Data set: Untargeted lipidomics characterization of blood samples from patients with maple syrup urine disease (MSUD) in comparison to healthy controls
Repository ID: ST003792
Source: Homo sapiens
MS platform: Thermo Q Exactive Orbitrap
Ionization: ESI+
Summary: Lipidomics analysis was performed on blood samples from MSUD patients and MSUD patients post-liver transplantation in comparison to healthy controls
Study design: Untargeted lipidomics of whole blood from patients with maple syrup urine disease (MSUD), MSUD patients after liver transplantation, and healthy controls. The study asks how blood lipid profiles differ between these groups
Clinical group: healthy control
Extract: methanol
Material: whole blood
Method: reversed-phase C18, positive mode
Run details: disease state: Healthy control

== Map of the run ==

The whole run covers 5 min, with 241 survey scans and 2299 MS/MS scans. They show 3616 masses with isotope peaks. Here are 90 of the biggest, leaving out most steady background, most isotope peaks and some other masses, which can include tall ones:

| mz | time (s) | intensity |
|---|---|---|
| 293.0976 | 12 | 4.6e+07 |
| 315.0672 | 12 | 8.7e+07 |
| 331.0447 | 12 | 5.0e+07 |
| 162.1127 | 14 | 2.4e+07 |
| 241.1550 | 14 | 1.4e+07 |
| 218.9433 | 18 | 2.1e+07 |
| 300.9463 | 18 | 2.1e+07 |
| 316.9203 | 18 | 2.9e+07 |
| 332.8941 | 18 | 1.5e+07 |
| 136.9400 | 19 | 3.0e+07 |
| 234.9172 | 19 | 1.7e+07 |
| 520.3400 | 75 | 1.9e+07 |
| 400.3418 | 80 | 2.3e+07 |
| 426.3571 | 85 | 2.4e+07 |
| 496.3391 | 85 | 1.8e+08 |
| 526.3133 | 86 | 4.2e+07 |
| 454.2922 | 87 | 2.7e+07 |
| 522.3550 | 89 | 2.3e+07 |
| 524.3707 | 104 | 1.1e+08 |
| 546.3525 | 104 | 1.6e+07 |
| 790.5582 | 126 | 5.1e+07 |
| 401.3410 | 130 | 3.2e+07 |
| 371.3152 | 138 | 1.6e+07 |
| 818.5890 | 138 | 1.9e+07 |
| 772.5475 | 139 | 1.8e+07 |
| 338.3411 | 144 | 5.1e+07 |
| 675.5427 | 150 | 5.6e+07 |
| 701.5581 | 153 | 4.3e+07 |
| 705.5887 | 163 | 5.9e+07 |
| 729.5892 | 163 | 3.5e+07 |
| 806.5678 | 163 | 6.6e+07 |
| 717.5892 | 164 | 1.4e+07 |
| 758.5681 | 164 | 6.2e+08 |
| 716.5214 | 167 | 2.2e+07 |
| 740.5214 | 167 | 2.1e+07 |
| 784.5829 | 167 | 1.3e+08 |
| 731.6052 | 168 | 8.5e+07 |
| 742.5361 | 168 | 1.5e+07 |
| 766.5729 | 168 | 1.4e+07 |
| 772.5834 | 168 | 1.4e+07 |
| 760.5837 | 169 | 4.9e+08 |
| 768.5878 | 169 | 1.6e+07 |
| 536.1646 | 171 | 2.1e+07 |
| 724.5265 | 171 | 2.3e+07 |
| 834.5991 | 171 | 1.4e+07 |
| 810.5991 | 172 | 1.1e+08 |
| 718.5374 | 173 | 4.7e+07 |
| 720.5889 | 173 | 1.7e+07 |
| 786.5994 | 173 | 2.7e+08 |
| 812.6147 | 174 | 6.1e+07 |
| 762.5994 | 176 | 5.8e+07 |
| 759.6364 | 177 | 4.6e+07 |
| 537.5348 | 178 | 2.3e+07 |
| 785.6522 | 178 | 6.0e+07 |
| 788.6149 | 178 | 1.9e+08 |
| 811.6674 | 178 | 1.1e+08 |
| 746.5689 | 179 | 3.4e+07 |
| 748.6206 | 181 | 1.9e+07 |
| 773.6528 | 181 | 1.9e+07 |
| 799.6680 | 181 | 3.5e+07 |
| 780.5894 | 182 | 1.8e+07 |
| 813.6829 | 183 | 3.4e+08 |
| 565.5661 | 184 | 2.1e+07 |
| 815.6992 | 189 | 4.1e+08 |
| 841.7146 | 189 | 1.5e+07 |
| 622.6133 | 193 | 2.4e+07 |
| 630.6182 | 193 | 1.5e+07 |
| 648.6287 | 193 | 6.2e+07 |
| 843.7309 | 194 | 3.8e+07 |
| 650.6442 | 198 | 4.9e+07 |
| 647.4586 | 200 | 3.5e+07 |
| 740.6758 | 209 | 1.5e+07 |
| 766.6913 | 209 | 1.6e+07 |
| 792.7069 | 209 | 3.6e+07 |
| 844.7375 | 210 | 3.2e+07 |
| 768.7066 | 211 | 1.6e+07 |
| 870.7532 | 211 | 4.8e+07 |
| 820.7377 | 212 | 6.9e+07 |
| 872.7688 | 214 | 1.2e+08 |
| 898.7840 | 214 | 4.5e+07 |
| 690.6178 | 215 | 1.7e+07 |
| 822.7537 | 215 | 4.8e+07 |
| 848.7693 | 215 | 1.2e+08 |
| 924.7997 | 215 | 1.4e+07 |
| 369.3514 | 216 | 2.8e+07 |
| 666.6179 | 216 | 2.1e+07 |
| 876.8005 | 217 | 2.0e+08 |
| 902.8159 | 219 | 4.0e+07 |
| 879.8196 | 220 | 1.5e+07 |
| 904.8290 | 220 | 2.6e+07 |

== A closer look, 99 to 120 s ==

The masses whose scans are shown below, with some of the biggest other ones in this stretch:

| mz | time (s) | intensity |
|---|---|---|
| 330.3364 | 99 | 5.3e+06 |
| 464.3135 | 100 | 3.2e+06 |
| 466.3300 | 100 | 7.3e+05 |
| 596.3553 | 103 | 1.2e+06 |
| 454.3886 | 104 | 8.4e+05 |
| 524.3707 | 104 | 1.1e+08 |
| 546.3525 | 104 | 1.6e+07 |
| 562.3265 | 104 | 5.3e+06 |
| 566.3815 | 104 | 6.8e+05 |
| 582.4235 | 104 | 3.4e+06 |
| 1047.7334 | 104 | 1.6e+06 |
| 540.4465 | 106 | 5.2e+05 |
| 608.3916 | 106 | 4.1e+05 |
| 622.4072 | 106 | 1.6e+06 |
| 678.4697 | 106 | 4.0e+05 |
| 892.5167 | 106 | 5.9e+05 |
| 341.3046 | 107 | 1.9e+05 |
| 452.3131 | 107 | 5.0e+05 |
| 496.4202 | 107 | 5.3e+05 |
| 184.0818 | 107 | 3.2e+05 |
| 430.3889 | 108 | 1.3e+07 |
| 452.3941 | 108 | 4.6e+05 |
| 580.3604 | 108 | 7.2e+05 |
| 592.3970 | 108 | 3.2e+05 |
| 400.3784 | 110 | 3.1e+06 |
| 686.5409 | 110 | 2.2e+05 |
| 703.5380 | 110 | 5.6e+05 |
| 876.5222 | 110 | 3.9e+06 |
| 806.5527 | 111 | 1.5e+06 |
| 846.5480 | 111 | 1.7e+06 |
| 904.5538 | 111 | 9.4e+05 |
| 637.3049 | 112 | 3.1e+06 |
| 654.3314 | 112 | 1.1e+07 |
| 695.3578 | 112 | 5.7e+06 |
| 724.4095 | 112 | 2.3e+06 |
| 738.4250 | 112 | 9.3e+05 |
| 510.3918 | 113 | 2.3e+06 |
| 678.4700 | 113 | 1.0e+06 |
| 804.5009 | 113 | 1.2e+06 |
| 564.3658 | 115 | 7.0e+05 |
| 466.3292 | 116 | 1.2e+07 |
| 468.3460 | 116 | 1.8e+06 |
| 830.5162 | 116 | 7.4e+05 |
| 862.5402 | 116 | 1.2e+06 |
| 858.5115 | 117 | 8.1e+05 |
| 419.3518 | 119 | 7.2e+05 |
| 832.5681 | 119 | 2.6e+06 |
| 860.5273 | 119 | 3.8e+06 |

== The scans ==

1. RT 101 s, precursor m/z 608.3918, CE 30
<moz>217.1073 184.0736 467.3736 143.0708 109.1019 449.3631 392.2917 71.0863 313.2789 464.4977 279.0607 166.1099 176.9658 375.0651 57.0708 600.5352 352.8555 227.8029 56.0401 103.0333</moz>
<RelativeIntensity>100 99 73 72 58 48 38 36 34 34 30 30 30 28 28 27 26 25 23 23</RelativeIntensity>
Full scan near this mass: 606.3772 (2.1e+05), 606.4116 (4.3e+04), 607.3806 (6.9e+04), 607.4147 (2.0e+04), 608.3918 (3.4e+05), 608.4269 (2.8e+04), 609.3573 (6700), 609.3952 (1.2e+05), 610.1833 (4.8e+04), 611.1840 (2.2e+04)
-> Tentative composition C30H59NO9P+.
Fragment ions:
467.3736 C28H51O5+
449.3631 C28H49O4+
313.2789 C22H35N+•
217.1073 C10H17O5+
184.0736 C5H15NO4P+
143.0708 C7H11O3+
109.1019 C8H13+
71.0863 C5H11+
57.0708 C4H9+

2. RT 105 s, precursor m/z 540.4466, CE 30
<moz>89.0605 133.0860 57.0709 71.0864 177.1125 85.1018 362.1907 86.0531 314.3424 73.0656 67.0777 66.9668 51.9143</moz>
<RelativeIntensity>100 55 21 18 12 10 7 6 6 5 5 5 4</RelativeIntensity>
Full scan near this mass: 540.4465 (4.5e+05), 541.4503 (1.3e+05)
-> [M+NH4]+ of C28H58O8; a weak lead is CCCCCCCCCCCCCCOCCOCCOCCOCCOCCOCCOCCO or something close to it.
Fragment ions:
314.3424 C20H44NO+
85.1018 C6H13+
73.0656 C4H9O+
71.0864 C5H11+
57.0709 C4H9+

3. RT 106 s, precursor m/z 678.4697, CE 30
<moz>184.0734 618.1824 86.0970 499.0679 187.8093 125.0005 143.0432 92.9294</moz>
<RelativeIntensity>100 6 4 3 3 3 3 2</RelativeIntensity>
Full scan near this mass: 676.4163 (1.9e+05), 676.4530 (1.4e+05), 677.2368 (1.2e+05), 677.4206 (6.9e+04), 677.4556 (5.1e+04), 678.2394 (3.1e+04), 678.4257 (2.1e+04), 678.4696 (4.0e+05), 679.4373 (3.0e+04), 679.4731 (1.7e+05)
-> C35H69NO9P+; most likely C35H68NO9P as [M+H]+. No structure assigned. Class: Glycerophospholipids.
Fragment ions:
184.0734 C5H15NO4P+
86.0970 C5H12N+

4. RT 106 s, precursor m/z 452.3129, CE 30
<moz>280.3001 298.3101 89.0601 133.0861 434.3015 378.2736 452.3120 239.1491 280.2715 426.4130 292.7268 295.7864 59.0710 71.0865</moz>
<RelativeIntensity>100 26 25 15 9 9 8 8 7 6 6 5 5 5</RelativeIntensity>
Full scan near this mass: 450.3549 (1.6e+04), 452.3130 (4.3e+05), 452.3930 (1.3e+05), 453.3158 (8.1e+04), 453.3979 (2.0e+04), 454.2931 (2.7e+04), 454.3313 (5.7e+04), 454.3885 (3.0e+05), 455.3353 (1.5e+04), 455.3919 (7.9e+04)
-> Tentative composition C22H47NO6P+. Class: Glycerophospholipids.
Fragment ions:
452.3120 C22H47NO6P+ (precursor)
280.3001 C19H38N+
71.0865 C5H11+

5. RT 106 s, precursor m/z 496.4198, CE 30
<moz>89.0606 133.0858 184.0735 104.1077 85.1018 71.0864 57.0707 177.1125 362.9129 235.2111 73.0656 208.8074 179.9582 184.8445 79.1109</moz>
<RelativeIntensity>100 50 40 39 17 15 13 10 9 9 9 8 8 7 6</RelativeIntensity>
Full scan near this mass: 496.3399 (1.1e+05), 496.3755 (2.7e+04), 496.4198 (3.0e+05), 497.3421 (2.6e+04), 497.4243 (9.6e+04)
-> Fragments with one fitting formula: 104.1077 C5H14NO+, 89.0606 C4H9O2+, 85.1018 C6H13+, 73.0656 C4H9O+, 71.0864 C5H11+, 57.0707 C4H9+. No formula scored well. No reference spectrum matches.

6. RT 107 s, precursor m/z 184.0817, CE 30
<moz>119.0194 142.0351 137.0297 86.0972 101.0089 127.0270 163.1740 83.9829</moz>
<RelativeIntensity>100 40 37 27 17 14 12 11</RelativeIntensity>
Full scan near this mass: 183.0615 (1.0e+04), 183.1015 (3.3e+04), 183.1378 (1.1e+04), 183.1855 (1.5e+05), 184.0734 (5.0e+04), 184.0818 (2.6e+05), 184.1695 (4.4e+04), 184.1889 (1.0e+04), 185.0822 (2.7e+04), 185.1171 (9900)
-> Neutral losses: C3H6 to 142.0351. Fragments with one fitting formula: 86.0972 C5H12N+. No formula scored well. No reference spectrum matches.

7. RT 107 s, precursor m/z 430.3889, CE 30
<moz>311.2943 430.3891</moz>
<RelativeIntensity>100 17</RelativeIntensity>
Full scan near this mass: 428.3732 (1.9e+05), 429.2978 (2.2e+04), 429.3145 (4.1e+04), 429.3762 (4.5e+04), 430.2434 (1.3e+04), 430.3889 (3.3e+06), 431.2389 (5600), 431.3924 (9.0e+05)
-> Ion formula C25H52NO4+; adduct and structure open. This scan alone may not settle the call.

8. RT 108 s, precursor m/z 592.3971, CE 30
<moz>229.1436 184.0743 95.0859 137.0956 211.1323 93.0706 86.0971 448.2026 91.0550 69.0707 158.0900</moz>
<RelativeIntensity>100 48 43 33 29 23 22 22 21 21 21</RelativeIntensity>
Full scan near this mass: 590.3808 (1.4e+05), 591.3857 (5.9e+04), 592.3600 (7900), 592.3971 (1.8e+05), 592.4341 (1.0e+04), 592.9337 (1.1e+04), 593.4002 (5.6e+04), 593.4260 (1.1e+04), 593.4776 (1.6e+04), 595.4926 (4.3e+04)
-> Tentative composition C30H59NO8P+. This scan alone may not settle the call.
Fragment ions:
229.1436 C12H21O4+
184.0743 C5H15NO4P+
95.0859 C7H11+
93.0706 C7H9+
91.0550 C7H7+
86.0971 C5H12N+
69.0707 C5H9+

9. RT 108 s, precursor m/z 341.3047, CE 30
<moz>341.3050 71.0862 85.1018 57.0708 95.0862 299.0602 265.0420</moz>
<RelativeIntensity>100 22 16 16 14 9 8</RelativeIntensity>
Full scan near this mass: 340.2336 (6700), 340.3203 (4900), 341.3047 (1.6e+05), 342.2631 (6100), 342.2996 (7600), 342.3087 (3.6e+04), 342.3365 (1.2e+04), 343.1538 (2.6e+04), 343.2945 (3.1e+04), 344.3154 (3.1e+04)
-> Likely the lipid MG 18:0 (C21H42O4, [M+H-H2O]+).
Fragment ions:
341.3050 C21H41O3+ (precursor)
95.0862 C7H11+
85.1018 C6H13+
71.0862 C5H11+
57.0708 C4H9+

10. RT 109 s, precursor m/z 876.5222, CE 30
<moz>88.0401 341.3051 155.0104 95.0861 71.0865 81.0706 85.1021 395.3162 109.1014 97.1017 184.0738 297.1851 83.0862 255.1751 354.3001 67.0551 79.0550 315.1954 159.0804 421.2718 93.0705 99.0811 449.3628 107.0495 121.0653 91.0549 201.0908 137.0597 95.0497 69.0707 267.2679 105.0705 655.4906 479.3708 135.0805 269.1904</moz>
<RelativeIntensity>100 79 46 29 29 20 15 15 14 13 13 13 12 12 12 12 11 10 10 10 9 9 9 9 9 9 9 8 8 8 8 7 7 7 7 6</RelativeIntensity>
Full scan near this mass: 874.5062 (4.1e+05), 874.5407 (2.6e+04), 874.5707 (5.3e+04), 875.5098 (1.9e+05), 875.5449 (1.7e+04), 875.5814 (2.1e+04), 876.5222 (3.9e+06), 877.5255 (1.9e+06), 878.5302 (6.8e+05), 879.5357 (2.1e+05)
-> Fragments with one fitting formula: 121.0653 C8H9O+, 109.1014 C8H13+, 107.0495 C7H7O+, 105.0705 C8H9+, 99.0811 C6H11O+, 97.1017 C7H13+, 95.0861 C7H11+, 95.0497 C6H7O+, 93.0705 C7H9+, 91.0549 C7H7+, 88.0401 C3H6NO2+, 85.1021 C6H13+, 83.0862 C6H11+, 81.0706 C6H9+, 79.0550 C6H7+, 71.0865 C5H11+, 69.0707 C5H9+, 67.0551 C5H7+. No formula scored well. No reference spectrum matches.

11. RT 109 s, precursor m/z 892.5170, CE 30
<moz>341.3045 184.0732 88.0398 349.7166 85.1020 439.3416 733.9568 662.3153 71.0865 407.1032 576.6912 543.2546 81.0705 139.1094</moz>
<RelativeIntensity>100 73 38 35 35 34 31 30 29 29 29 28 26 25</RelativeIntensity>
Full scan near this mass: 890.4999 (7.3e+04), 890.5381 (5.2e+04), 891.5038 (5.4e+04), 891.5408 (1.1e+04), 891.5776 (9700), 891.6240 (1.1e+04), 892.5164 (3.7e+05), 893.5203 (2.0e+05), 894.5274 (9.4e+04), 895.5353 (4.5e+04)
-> Fragments with one fitting formula: 88.0398 C3H6NO2+, 85.1020 C6H13+, 81.0705 C6H9+, 71.0865 C5H11+. No formula scored well. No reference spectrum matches.

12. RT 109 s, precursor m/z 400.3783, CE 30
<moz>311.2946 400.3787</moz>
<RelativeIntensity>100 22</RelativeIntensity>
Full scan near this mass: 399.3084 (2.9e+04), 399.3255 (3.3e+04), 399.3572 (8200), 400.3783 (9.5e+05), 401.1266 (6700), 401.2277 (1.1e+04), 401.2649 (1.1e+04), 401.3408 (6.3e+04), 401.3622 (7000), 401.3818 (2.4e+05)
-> Ion formula C24H50NO3+; adduct and structure open.

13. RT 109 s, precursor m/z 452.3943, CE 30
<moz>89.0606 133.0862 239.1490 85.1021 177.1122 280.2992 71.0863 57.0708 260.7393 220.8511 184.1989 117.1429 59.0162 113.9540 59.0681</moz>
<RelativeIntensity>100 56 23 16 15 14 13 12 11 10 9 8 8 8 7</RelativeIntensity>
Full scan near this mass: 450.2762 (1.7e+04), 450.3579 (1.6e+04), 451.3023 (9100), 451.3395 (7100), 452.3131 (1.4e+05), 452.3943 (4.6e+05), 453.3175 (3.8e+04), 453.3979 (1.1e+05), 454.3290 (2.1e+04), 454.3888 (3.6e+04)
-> [M+NH4]+ of C24H50O6; a weak lead is CCCCCCCCCCCCCCOCCOCCOCCOCCOCCO or something close to it.
Fragment ions:
85.1021 C6H13+
71.0863 C5H11+
57.0708 C4H9+

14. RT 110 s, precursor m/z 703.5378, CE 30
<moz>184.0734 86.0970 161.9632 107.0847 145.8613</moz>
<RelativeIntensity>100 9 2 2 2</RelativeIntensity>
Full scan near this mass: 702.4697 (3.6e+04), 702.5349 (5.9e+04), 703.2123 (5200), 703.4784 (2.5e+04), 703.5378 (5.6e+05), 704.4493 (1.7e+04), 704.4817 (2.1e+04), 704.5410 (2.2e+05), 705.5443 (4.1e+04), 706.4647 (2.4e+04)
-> Tentatively the lipid SM 33:2;O3 (C38H75N2O7P, [M+H]+).
Fragment ions:
184.0734 C5H15NO4P+
86.0970 C5H12N+

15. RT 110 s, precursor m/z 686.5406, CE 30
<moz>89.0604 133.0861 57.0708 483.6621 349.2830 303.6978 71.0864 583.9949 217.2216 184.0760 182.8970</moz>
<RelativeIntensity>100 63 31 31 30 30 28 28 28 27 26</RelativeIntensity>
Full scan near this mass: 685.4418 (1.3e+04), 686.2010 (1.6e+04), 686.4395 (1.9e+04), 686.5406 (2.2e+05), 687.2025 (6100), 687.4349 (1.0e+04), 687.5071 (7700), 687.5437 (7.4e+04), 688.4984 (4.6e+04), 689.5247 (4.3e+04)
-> Tentative composition C35H76NO11+.
Fragment ions:
184.0760 C12H10NO+
133.0861 C6H13O3+
89.0604 C4H9O2+
71.0864 C5H11+
57.0708 C4H9+

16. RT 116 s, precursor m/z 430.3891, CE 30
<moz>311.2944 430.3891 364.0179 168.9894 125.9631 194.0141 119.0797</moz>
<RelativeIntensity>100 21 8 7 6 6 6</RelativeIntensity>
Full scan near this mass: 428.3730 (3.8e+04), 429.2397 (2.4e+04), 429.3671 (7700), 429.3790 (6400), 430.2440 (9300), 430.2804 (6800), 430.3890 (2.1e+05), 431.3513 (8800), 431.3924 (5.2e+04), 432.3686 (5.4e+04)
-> Ion formula C25H52NO4+; adduct and structure open. This scan alone may not settle the call.

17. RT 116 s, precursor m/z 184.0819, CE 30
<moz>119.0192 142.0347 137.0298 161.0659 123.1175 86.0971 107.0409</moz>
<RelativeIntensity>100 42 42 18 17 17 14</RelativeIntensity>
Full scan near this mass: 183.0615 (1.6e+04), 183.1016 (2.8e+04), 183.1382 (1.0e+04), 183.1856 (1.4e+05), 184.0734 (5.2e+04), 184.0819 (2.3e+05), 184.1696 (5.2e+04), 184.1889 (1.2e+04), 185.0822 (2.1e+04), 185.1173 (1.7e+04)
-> Neutral losses: C3H6 to 142.0347. No formula scored well. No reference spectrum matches.

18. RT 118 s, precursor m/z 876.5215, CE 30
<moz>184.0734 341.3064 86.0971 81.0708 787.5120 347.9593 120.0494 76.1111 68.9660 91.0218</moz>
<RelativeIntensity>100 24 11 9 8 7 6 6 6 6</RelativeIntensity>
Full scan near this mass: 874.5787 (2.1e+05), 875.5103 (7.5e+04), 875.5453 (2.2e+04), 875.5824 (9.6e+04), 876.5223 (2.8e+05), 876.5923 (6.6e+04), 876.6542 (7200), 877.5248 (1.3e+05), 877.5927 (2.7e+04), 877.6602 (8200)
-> Fragments with one fitting formula: 86.0971 C5H12N+, 81.0708 C6H9+. No formula scored well. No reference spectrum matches.

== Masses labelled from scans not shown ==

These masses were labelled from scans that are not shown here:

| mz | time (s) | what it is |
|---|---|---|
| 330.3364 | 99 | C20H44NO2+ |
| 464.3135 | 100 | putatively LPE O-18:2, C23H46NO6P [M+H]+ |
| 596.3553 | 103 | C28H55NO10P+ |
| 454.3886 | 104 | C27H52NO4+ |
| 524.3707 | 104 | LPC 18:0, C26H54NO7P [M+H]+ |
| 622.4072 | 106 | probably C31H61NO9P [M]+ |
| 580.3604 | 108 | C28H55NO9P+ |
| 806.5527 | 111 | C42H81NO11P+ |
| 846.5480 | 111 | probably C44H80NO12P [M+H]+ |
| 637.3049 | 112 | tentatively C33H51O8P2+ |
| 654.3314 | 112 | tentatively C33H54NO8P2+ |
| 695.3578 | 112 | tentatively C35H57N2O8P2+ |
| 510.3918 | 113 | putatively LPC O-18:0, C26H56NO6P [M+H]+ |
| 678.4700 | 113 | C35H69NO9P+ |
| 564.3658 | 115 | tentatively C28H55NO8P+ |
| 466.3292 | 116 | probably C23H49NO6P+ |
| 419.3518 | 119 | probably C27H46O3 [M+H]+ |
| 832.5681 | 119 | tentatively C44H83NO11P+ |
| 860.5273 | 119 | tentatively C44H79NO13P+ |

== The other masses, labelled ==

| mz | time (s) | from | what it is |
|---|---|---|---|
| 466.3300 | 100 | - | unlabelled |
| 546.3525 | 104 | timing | probably [M+Na]+ of the molecule that gives 524.3707 (LPC 18:0) |
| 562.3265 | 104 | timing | probably [M+K]+ of the molecule that gives 524.3707 (LPC 18:0) |
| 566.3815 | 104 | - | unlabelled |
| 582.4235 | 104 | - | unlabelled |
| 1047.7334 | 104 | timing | probably [2M+H]+ of the molecule that gives 524.3707 (LPC 18:0) |
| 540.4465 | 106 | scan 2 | tentatively CCCCCCCCCCCCCCOCCOCCOCCOCCOCCOCCOCCO or an isomer, C28H58O8 [M+NH4]+, usually a lab contaminant |
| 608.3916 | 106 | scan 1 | tentatively C30H59NO9P+ |
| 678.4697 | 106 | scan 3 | probably C35H68NO9P [M+H]+ |
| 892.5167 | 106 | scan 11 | unlabelled |
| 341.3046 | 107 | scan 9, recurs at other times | likely MG 18:0, C21H42O4 [M+H-H2O]+ (perhaps background, or a peak's tail) |
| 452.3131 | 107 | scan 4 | tentatively C22H47NO6P+ |
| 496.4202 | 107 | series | probably a PEG-type polymer or detergent, in a series 44.026 Da apart in neutral mass |
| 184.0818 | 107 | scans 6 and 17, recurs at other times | unlabelled (perhaps background, or a peak's tail) |
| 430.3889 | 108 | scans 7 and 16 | probably C25H52NO4+ |
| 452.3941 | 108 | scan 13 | tentatively CCCCCCCCCCCCCCOCCOCCOCCOCCOCCO or an isomer, C24H50O6 [M+NH4]+, usually a lab contaminant |
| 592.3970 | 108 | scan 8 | tentatively C30H59NO8P+ |
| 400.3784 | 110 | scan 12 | probably C24H50NO3+ |
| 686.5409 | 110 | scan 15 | tentatively C35H76NO11+ |
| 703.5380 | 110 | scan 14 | tentatively SM 33:2;O3, C38H75N2O7P [M+H]+ |
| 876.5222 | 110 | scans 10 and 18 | unlabelled |
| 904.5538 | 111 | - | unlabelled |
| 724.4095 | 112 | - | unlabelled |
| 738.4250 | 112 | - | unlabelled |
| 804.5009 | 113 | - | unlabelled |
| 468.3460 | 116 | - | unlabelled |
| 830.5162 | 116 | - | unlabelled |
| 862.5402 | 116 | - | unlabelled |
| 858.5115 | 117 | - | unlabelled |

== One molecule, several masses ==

- At 104 s, 4 masses probably come from one molecule, LPC 18:0 (C26H54NO7P): 524.3707 [M+H]+, 546.3525 [M+Na]+, 562.3265 [M+K]+ and 1047.7334 [2M+H]+.